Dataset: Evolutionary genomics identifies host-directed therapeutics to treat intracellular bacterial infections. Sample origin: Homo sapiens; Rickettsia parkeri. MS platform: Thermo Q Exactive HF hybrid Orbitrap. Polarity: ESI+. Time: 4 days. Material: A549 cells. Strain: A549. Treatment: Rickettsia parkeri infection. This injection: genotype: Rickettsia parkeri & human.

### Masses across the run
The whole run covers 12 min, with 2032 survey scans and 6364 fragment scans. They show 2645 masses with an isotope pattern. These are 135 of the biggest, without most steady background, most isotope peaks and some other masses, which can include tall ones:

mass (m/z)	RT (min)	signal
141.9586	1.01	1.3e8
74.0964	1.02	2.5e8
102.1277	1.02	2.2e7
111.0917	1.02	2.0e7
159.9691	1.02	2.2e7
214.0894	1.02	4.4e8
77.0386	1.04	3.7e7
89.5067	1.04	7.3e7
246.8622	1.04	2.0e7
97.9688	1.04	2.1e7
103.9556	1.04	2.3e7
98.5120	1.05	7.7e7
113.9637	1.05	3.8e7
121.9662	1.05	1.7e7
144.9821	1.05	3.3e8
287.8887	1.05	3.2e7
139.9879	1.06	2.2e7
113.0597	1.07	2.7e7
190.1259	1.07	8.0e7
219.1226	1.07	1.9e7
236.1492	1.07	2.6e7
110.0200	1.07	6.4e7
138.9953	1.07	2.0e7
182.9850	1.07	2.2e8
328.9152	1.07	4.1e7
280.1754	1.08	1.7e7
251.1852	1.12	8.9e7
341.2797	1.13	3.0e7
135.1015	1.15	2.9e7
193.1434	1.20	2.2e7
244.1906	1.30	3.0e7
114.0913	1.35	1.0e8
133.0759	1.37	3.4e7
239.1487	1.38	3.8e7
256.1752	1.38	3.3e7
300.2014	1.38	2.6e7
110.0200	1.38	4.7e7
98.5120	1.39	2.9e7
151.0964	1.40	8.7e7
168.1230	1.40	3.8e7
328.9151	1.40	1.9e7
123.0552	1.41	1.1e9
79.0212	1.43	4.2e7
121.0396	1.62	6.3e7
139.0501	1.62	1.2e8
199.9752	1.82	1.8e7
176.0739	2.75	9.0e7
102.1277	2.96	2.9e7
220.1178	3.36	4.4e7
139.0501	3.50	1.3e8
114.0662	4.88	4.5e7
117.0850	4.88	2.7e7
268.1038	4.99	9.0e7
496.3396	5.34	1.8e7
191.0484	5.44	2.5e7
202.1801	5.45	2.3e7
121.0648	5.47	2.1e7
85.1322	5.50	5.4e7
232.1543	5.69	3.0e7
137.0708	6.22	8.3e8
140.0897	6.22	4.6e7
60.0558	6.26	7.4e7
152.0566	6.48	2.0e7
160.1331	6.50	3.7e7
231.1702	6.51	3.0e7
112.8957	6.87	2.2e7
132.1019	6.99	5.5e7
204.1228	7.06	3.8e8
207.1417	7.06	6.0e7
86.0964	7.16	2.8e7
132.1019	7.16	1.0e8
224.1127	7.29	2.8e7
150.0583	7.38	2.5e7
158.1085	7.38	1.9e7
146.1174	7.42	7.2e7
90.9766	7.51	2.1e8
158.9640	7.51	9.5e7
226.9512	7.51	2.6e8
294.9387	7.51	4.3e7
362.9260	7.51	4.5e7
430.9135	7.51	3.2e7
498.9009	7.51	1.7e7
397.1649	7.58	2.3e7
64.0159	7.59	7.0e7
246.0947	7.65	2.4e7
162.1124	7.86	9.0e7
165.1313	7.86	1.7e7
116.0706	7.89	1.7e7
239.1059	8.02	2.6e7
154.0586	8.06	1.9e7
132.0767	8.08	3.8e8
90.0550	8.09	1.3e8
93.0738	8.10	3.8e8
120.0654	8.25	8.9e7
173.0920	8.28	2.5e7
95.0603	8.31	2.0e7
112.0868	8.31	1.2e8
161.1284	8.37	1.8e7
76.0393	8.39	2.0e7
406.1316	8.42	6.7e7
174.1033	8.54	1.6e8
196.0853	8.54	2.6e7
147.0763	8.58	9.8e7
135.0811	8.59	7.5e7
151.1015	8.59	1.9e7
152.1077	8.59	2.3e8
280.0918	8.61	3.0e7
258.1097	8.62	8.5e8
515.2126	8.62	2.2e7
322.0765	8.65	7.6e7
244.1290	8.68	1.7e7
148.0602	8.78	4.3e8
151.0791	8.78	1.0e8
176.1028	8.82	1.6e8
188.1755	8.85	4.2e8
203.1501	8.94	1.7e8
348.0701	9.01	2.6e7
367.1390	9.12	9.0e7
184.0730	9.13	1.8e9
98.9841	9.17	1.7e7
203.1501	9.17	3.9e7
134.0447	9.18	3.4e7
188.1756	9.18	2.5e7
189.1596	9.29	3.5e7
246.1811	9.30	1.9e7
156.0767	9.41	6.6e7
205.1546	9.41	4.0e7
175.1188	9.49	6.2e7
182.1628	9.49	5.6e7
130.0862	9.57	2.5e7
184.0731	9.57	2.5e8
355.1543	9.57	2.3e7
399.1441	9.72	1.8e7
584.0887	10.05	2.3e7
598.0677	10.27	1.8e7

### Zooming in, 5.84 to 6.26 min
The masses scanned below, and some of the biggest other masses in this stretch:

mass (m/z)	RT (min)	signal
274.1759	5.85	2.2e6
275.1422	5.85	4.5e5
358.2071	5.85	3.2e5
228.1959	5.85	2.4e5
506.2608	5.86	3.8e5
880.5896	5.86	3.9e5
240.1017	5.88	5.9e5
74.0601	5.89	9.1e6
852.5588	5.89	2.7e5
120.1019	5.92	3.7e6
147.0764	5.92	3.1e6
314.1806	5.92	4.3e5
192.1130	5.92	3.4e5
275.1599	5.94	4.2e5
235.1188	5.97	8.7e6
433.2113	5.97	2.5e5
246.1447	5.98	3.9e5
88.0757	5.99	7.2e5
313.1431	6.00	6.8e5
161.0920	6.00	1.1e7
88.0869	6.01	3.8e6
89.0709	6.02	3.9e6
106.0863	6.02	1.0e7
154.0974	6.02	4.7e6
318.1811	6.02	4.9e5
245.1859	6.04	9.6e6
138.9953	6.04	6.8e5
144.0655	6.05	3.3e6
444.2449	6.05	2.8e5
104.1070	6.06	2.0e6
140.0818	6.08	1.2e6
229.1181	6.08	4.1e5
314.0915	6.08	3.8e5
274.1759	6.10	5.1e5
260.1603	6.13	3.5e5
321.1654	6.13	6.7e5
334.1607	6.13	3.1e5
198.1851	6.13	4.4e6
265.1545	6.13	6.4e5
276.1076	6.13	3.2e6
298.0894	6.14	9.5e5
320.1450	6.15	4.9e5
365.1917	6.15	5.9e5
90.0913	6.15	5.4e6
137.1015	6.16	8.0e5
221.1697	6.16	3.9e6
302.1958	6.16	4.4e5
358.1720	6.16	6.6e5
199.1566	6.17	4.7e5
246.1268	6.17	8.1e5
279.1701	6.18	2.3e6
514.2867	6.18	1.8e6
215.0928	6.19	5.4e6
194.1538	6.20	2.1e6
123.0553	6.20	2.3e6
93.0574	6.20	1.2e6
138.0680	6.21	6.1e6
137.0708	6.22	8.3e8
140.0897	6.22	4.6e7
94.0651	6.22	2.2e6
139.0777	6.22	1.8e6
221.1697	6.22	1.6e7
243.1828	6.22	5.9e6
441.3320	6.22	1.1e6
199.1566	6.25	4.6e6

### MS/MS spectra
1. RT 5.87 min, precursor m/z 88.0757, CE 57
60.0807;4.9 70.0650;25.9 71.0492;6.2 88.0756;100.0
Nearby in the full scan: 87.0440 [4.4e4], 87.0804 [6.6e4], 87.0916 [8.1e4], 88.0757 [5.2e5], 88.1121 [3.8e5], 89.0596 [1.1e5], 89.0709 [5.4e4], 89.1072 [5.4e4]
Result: C4H10NO+; most likely C4H9NO as [M+H]+. No structure assigned. Confidence 0.92.
Peak formulas, by exact mass:
- m/z 60.0807 C3H10N+
- m/z 70.0650 C4H8N+
- m/z 71.0492 C4H7O+
- m/z 88.0756 precursor

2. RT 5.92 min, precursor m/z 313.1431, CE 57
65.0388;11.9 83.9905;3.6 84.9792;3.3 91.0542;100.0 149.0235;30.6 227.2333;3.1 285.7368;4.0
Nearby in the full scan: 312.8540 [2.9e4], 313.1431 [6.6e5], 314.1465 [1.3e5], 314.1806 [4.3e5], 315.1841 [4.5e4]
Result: The ion is C19H21O4+. Confidence 1.00. Class: Benzene and substituted derivatives.
Peak formulas, by exact mass:
- m/z 65.0388 C5H5+
- m/z 91.0542 C7H7+
- m/z 149.0235 C8H5O3+

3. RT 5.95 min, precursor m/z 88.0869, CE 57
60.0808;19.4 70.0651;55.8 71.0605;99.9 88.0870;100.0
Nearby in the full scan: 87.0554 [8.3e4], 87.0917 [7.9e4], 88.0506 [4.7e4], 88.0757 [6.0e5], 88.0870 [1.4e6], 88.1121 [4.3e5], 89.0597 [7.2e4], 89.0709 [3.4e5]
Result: C3H10N3+; most likely C3H9N3 as [M+H]+. No structure assigned. Confidence 0.99.
Peak formulas, by exact mass:
- m/z 71.0605 C3H7N2+
- m/z 88.0870 precursor
Ranked candidates for C3H9N3 [M+H]+:
- 1,1-Dimethylguanidine, CN(C)C(=N)N, p=14%
- 1,2-dimethylguanidine, CNC(=N)NC, p=4%
- something else, p=82%

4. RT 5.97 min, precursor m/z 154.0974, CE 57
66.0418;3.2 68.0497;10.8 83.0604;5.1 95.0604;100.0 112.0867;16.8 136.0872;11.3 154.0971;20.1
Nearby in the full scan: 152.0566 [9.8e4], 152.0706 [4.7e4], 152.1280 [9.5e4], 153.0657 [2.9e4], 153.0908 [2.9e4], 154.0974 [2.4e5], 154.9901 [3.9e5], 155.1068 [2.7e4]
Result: Putatively N-Acetylhistamine (C7H11N3O, [M+H]+): CC(O)=NCCc1cnc[nH]1.
Peak formulas, by exact mass:
- m/z 68.0497 C4H6N+
- m/z 83.0604 C4H7N2+ (*Cc1cnc[nH]1)
- m/z 95.0604 C5H7N2+ (*CCc1cnc[nH]1)
- m/z 112.0867 C5H10N3+
- m/z 136.0872 C7H10N3+
- m/z 154.0971 precursor

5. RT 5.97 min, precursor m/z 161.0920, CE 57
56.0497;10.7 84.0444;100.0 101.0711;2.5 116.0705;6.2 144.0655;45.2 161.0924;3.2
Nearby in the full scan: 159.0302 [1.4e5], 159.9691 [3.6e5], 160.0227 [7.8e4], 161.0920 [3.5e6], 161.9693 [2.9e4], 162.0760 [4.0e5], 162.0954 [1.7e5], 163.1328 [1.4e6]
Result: The ion is C6H13N2O3+. Confidence 1.00. Class: Carboxylic acids and derivatives.
Peak formulas, by exact mass:
- m/z 56.0497 C3H6N+
- m/z 84.0444 C4H6NO+
- m/z 116.0705 C5H10NO2+
- m/z 144.0655 C6H10NO3+
- m/z 161.0924 precursor

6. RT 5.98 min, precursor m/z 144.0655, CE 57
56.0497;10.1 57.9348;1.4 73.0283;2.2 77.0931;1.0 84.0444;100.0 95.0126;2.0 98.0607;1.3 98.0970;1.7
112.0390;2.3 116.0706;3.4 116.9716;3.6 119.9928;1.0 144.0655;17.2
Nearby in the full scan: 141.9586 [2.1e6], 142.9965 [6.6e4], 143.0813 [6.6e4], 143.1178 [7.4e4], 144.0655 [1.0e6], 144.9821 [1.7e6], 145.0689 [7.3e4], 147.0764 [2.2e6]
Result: The ion is C6H10NO3+. Confidence 1.00. Class: Carboxylic acids and derivatives.
Peak formulas, by exact mass:
- m/z 56.0497 C3H6N+
- m/z 84.0444 C4H6NO+
- m/z 144.0655 precursor

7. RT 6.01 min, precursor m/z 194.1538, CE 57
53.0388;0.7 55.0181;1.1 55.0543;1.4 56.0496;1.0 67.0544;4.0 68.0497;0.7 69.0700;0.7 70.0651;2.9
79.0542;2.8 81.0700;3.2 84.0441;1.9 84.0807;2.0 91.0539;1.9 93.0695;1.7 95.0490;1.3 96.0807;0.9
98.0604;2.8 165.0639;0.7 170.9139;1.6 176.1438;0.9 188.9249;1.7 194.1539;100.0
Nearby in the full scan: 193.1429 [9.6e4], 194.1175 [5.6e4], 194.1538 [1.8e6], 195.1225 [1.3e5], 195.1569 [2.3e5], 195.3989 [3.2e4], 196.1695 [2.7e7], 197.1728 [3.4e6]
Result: C12H20NO+; most likely C12H19NO as [M+H]+. No structure assigned. Confidence 0.85.
Peak formulas, by exact mass:
- m/z 53.0388 C4H5+
- m/z 55.0181 C3H3O+
- m/z 55.0543 C4H7+
- m/z 56.0496 C3H6N+
- m/z 67.0544 C5H7+
- m/z 68.0497 C4H6N+
- m/z 69.0700 C5H9+
- m/z 70.0651 C4H8N+
- m/z 79.0542 C6H7+
- m/z 81.0700 C6H9+
- m/z 84.0441 C4H6NO+
- m/z 84.0807 C5H10N+
- m/z 91.0539 C7H7+
- m/z 93.0695 C7H9+
- m/z 95.0490 C6H7O+
- m/z 96.0807 C6H10N+
- m/z 98.0604 C5H8NO+
- m/z 176.1438 C12H18N+
- m/z 194.1539 precursor
Ranked candidates for C12H19NO [M+H]+:
- 1-azatricyclo[7.3.1.05,13]tridecan-2-one, O=C1CCC2CCCC3CCCN1C32, p=15%
- 4-methyl-9-azatricyclo[7.3.0.03,5]dodecan-8-one, CC1C2CCC(=O)N3CCCC3CC12, p=6%
- C=CCC1CCCC(=O)N2CCCC12, p=5%
- something else, p=74%

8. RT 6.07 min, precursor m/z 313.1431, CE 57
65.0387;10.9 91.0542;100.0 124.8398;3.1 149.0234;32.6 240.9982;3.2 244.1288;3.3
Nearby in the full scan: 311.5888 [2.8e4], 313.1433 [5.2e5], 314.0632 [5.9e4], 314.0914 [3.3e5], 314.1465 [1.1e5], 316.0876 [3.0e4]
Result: The ion is C19H21O4+. Confidence 1.00. Class: Benzene and substituted derivatives.
Peak formulas, by exact mass:
- m/z 65.0387 C5H5+
- m/z 91.0542 C7H7+
- m/z 149.0234 C8H5O3+

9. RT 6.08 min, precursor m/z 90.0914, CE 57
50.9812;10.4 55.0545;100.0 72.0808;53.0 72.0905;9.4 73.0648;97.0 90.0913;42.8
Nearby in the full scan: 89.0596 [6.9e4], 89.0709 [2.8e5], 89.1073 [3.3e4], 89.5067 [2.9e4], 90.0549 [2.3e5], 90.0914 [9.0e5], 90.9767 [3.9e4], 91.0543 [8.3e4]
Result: The ion is C4H12NO+. Confidence 1.00.
Peak formulas, by exact mass:
- m/z 55.0545 C4H7+
- m/z 72.0808 C4H10N+
- m/z 73.0648 C4H9O+
- m/z 90.0913 precursor
Ranked candidates for C4H11NO [M+H]+:
- 4-Amino-1-butanol, NCCCCO, p=12%
- something else, p=88%

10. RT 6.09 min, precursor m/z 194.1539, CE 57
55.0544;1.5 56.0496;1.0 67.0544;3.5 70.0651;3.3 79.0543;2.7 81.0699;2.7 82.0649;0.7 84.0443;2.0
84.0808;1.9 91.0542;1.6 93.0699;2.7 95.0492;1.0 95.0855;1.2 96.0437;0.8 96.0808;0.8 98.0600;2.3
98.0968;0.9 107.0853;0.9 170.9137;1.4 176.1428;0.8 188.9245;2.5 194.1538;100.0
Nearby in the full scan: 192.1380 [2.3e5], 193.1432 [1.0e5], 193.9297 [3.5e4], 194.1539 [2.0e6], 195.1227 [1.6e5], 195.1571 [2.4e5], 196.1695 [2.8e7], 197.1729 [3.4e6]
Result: C12H20NO+; most likely C12H19NO as [M+H]+. No structure assigned. Confidence 0.84.
Peak formulas, by exact mass:
- m/z 55.0544 C4H7+
- m/z 56.0496 C3H6N+
- m/z 67.0544 C5H7+
- m/z 70.0651 C4H8N+
- m/z 79.0543 C6H7+
- m/z 81.0699 C6H9+
- m/z 82.0649 C5H8N+
- m/z 84.0443 C4H6NO+
- m/z 84.0808 C5H10N+
- m/z 91.0542 C7H7+
- m/z 93.0699 C7H9+
- m/z 95.0492 C6H7O+
- m/z 95.0855 C7H11+
- m/z 96.0437 C5H6NO+
- m/z 96.0808 C6H10N+
- m/z 98.0600 C5H8NO+
- m/z 98.0968 C6H12N+
- m/z 107.0853 C8H11+
- m/z 176.1428 C12H18N+
- m/z 194.1538 precursor
Ranked candidates for C12H19NO [M+H]+:
- 1-azatricyclo[7.3.1.05,13]tridecan-2-one, O=C1CCC2CCCC3CCCN1C32, p=15%
- 4-methyl-9-azatricyclo[7.3.0.03,5]dodecan-8-one, CC1C2CCC(=O)N3CCCC3CC12, p=6%
- C=CCC1CCCC(=O)N2CCCC12, p=5%
- something else, p=74%

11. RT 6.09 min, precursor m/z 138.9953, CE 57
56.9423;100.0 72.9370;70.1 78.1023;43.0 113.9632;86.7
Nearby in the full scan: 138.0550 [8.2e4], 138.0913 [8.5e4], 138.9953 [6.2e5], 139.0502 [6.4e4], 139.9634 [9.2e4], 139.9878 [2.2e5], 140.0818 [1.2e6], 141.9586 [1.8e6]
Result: Reads as inorganic or metal-containing ion. Confidence 0.65.

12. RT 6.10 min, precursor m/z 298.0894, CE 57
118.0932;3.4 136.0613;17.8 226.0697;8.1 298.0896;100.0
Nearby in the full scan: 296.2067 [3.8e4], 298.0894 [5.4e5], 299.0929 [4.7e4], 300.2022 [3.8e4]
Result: The ion is C11H17NNaO7+. Another ion of the same compound would help confirm this. Confidence 0.98.
Peak formulas, by exact mass:
- m/z 136.0613 C4H10NO4+
- m/z 298.0896 precursor

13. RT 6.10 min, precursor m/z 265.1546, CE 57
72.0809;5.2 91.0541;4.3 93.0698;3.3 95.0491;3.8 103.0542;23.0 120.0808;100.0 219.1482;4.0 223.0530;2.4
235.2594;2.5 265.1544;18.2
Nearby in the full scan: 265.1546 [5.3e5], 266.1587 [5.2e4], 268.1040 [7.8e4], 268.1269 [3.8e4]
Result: [M+H]+ of C14H20N2O3; probably Phenylalanylvaline, CC(C)C(NC(=O)C(N)Cc1ccccc1)C(=O)O or a near isomer. Confidence 0.78. Class: Carboxylic acids and derivatives.
Peak formulas, by exact mass:
- m/z 72.0809 C4H10N+
- m/z 91.0541 C7H7+
- m/z 103.0542 C8H7+
- m/z 120.0808 C8H10N+
- m/z 265.1544 precursor

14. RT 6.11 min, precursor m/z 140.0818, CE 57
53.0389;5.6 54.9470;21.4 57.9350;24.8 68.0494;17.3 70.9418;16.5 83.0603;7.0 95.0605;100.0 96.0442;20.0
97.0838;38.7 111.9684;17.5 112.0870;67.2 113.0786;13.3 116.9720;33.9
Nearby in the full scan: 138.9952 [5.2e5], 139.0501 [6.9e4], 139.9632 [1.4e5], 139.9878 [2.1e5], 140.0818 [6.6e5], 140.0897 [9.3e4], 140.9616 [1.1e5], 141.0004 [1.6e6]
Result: Neutral losses: CO to 112.0870, CH3NO to 95.0605. Small ions: 112.0870 C5H10N3+, 96.0442 C5H6NO+, 95.0605 C5H7N2+, 83.0603 C4H7N2+, 68.0494 C4H6N+, 53.0389 C4H5+.

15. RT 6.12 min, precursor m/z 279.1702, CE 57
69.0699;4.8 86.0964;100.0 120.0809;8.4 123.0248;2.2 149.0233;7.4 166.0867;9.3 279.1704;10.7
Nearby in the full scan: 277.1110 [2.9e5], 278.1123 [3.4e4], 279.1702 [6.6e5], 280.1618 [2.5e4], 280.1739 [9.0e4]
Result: C15H23N2O3+; most likely C15H22N2O3 as [M+H]+. No structure assigned. Confidence 1.00. Class: Carboxylic acids and derivatives.
Peak formulas, by exact mass:
- m/z 69.0699 C5H9+
- m/z 86.0964 C5H12N+
- m/z 120.0809 C8H10N+
- m/z 149.0233 C8H5O3+
- m/z 166.0867 C9H12NO2+
- m/z 279.1704 precursor
Ranked candidates for C15H22N2O3 [M+H]+:
- H-Ile-Phe, CCC(C)C(N)C(=O)NC(Cc1ccccc1)C(=O)O, p=17%
- H-Leu-Phe-OH, CC(C)CC(N)C(=O)NC(Cc1ccccc1)C(=O)O, p=6%
- something else, p=77%

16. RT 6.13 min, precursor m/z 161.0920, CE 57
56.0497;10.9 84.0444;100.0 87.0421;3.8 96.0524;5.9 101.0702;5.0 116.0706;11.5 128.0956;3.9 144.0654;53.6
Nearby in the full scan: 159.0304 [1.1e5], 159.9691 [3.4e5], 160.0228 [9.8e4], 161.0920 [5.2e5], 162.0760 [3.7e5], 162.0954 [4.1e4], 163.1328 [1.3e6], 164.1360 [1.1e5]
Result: The ion is C6H13N2O3+. Confidence 1.00. Class: Carboxylic acids and derivatives.
Peak formulas, by exact mass:
- m/z 56.0497 C3H6N+
- m/z 84.0444 C4H6NO+
- m/z 101.0702 C4H9N2O+
- m/z 116.0706 C5H10NO2+
- m/z 144.0654 C6H10NO3+

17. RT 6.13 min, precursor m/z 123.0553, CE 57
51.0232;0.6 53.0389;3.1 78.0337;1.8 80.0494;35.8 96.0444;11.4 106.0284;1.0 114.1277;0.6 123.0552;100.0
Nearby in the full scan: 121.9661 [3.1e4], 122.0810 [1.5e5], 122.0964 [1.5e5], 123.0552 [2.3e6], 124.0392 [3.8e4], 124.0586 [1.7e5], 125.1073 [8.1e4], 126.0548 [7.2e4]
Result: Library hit: Nicotinamide; C6H6N2O; [M+H]+; C(N)(=O)c1cccnc1.
Peak formulas, by exact mass:
- m/z 53.0389 C4H5+
- m/z 78.0337 C5H4N+
- m/z 80.0494 C5H6N+
- m/z 96.0444 C5H6NO+
- m/z 106.0284 C6H4NO+
- m/z 123.0552 precursor

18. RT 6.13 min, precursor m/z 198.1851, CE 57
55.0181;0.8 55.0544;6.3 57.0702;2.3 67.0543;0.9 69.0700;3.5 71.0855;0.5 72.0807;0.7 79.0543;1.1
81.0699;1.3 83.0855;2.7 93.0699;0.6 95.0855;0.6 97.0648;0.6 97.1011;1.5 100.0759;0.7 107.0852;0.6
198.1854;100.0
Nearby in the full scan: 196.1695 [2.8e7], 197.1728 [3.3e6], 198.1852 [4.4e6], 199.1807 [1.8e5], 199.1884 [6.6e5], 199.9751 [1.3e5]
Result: The ion is C12H24NO+. Confidence 1.00.
Peak formulas, by exact mass:
- m/z 55.0181 C3H3O+
- m/z 55.0544 C4H7+
- m/z 57.0702 C4H9+
- m/z 67.0543 C5H7+
- m/z 69.0700 C5H9+
- m/z 71.0855 C5H11+
- m/z 72.0807 C4H10N+
- m/z 79.0543 C6H7+
- m/z 81.0699 C6H9+
- m/z 83.0855 C6H11+
- m/z 93.0699 C7H9+
- m/z 95.0855 C7H11+
- m/z 97.0648 C6H9O+
- m/z 97.1011 C7H13+
- m/z 100.0759 C5H10NO+
- m/z 107.0852 C8H11+
- m/z 198.1854 precursor
Ranked candidates:
- Azacyclotridecan-2-one, O=C1CCCCCCCCCCCN1 as [M+H]+, p=46%
- 5-aminododecanoic acid, CCCCCCCC(N)CCCC(=O)O as [M+H-H2O]+, p=3%
- something else, p=51%

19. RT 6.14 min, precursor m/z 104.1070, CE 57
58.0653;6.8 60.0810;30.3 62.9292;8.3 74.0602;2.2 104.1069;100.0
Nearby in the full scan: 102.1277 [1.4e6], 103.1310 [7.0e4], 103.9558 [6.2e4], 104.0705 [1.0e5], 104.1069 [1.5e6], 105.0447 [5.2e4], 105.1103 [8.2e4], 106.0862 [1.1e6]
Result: The ion is C5H14NO+. Confidence 1.00. Class: Organonitrogen compounds. May be an in-source fragment.
Peak formulas, by exact mass:
- m/z 58.0653 C3H8N+
- m/z 60.0810 C3H10N+
- m/z 74.0602 C3H8NO+
- m/z 104.1069 precursor

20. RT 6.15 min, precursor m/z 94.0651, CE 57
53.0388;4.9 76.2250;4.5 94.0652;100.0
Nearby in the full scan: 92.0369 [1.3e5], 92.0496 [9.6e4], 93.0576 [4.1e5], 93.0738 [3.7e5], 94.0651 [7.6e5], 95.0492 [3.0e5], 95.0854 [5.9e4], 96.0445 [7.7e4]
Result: The ion is C6H8N+. A better scan would help confirm this. Confidence 0.98.
Peak formulas, by exact mass:
- m/z 53.0388 C4H5+
- m/z 94.0652 precursor

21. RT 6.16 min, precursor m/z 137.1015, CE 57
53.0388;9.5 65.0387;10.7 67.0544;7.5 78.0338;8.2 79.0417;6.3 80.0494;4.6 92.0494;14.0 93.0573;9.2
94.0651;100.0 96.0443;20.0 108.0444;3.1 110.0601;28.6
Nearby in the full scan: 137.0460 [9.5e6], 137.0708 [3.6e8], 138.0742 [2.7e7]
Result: Unknown. The spectrum may be mixed.

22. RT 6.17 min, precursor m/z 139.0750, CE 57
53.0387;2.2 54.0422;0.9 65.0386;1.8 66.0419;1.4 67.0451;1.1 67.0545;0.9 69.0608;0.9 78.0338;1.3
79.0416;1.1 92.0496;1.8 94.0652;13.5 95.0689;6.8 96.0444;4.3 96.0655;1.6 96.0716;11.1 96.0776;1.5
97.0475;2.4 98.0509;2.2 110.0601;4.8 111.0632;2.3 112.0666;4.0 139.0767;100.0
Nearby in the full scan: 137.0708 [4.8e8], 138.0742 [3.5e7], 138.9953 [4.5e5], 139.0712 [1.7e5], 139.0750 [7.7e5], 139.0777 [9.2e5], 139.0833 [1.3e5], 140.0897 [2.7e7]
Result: Small ions: 110.0601 C6H8NO+, 96.0444 C5H6NO+, 94.0652 C6H8N+, 92.0496 C6H6N+, 78.0338 C5H4N+, 67.0545 C5H7+, 65.0386 C5H5+, 53.0387 C4H5+. The spectrum may be mixed.

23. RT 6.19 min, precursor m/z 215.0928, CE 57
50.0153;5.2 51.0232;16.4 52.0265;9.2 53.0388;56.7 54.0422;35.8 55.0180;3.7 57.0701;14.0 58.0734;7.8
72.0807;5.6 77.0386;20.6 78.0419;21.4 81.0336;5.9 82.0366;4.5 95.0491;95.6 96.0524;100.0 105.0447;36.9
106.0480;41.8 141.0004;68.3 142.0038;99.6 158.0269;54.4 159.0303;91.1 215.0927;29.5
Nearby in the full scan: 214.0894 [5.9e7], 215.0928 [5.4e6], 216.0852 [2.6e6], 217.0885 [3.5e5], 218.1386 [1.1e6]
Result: Neutral losses: C4H8 to 159.0303. Small ions: 105.0447 C6H5N2+, 95.0491 C6H7O+, 81.0336 C5H5O+, 77.0386 C6H5+, 72.0807 C4H10N+, 57.0701 C4H9+, 53.0388 C4H5+, 51.0232 C4H3+.

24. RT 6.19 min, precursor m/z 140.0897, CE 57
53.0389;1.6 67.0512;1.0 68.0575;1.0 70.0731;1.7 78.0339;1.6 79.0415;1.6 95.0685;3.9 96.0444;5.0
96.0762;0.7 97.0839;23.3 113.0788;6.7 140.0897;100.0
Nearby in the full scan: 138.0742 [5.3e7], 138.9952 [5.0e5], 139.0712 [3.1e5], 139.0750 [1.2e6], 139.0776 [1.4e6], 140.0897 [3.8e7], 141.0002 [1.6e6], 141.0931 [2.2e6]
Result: Neutral losses: HCN to 113.0788, HNCO to 97.0839, CH3NO to 95.0685.

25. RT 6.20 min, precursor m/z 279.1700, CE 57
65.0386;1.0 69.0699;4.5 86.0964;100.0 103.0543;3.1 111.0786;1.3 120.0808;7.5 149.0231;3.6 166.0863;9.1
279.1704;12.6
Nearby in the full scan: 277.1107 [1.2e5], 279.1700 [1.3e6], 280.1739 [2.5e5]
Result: Tentatively H-Leu-Phe-OH, CC(C)CC(N)C(=O)NC(Cc1ccccc1)C(=O)O or a related isomer (C15H22N2O3, [M+H]+). Confidence 0.52. Class: Carboxylic acids and derivatives.
Peak formulas, by exact mass:
- m/z 69.0699 C5H9+
- m/z 86.0964 C5H12N+
- m/z 120.0808 C8H10N+
- m/z 166.0863 C9H12NO2+
- m/z 279.1704 precursor

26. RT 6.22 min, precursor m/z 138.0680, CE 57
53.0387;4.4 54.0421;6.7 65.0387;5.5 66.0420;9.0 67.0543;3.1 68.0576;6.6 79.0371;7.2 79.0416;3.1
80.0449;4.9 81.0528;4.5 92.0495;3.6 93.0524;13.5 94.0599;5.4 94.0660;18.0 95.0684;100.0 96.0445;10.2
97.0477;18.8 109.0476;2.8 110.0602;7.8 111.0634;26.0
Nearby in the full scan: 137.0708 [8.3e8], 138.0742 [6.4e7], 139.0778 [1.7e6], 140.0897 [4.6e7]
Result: Small ions: 110.0602 C6H8NO+, 96.0445 C5H6NO+, 65.0387 C5H5+. The spectrum may be mixed.

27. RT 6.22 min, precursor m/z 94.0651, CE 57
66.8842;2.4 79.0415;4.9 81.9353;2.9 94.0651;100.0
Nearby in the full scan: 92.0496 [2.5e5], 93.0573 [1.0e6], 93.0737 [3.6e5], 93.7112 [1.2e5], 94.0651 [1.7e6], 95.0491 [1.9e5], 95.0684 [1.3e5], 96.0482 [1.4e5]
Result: C6H8N+; most likely C6H7N as [M+H]+. No structure assigned.

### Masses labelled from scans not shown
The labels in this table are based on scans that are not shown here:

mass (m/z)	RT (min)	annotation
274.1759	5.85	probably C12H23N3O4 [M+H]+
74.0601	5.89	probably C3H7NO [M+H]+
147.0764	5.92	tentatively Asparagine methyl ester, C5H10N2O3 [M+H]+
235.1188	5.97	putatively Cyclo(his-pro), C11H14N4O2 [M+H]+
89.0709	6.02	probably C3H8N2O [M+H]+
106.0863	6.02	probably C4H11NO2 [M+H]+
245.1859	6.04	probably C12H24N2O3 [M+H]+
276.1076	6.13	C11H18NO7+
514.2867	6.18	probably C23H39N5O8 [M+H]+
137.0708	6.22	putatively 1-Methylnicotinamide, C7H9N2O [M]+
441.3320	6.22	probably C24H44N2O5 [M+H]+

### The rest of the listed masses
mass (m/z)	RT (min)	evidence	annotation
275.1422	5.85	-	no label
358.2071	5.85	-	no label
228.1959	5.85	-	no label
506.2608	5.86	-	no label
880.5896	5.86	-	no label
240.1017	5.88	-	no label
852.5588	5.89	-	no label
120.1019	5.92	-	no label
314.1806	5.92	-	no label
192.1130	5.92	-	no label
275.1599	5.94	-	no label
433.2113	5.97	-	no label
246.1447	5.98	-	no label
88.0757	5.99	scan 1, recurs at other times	probably C4H9NO [M+H]+ (perhaps background, or a peak's tail)
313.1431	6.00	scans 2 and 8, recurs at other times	C19H21O4+ (perhaps background, or a peak's tail)
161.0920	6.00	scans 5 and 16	C6H13N2O3+
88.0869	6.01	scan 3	probably C3H9N3 [M+H]+
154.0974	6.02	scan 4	putatively N-Acetylhistamine, C7H11N3O [M+H]+
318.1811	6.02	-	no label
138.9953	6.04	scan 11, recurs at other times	probably an inorganic or metal-containing ion (perhaps background, or a peak's tail)
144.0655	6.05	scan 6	C6H10NO3+
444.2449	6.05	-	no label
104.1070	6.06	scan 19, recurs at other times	C5H14NO+ (perhaps background, or a peak's tail)
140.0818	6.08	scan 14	no label
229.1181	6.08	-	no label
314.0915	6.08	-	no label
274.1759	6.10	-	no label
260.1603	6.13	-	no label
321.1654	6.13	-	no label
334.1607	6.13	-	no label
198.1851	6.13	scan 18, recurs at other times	C12H24NO+ (perhaps background, or a peak's tail)
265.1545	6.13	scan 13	likely Phenylalanylvaline or an isomer, C14H20N2O3 [M+H]+
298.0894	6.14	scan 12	probably C11H17NNaO7+
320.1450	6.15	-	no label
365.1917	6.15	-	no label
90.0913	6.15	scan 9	C4H12NO+
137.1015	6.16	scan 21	no label
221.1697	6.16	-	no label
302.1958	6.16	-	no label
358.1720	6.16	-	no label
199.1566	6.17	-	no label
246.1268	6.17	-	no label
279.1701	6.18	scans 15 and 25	tentatively H-Leu-Phe-OH or an isomer, C15H22N2O3 [M+H]+
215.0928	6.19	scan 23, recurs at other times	no label (perhaps background, or a peak's tail)
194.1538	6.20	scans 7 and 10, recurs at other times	probably C12H19NO [M+H]+ (perhaps background, or a peak's tail)
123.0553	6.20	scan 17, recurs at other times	putatively Nicotinamide, C6H6N2O [M+H]+ (perhaps background, or a peak's tail)
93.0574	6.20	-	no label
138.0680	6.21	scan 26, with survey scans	probably an isotope peak of 137.0708
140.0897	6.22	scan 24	no label
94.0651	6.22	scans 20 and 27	probably C6H7N [M+H]+
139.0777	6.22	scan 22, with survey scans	probably an isotope peak of 137.0708
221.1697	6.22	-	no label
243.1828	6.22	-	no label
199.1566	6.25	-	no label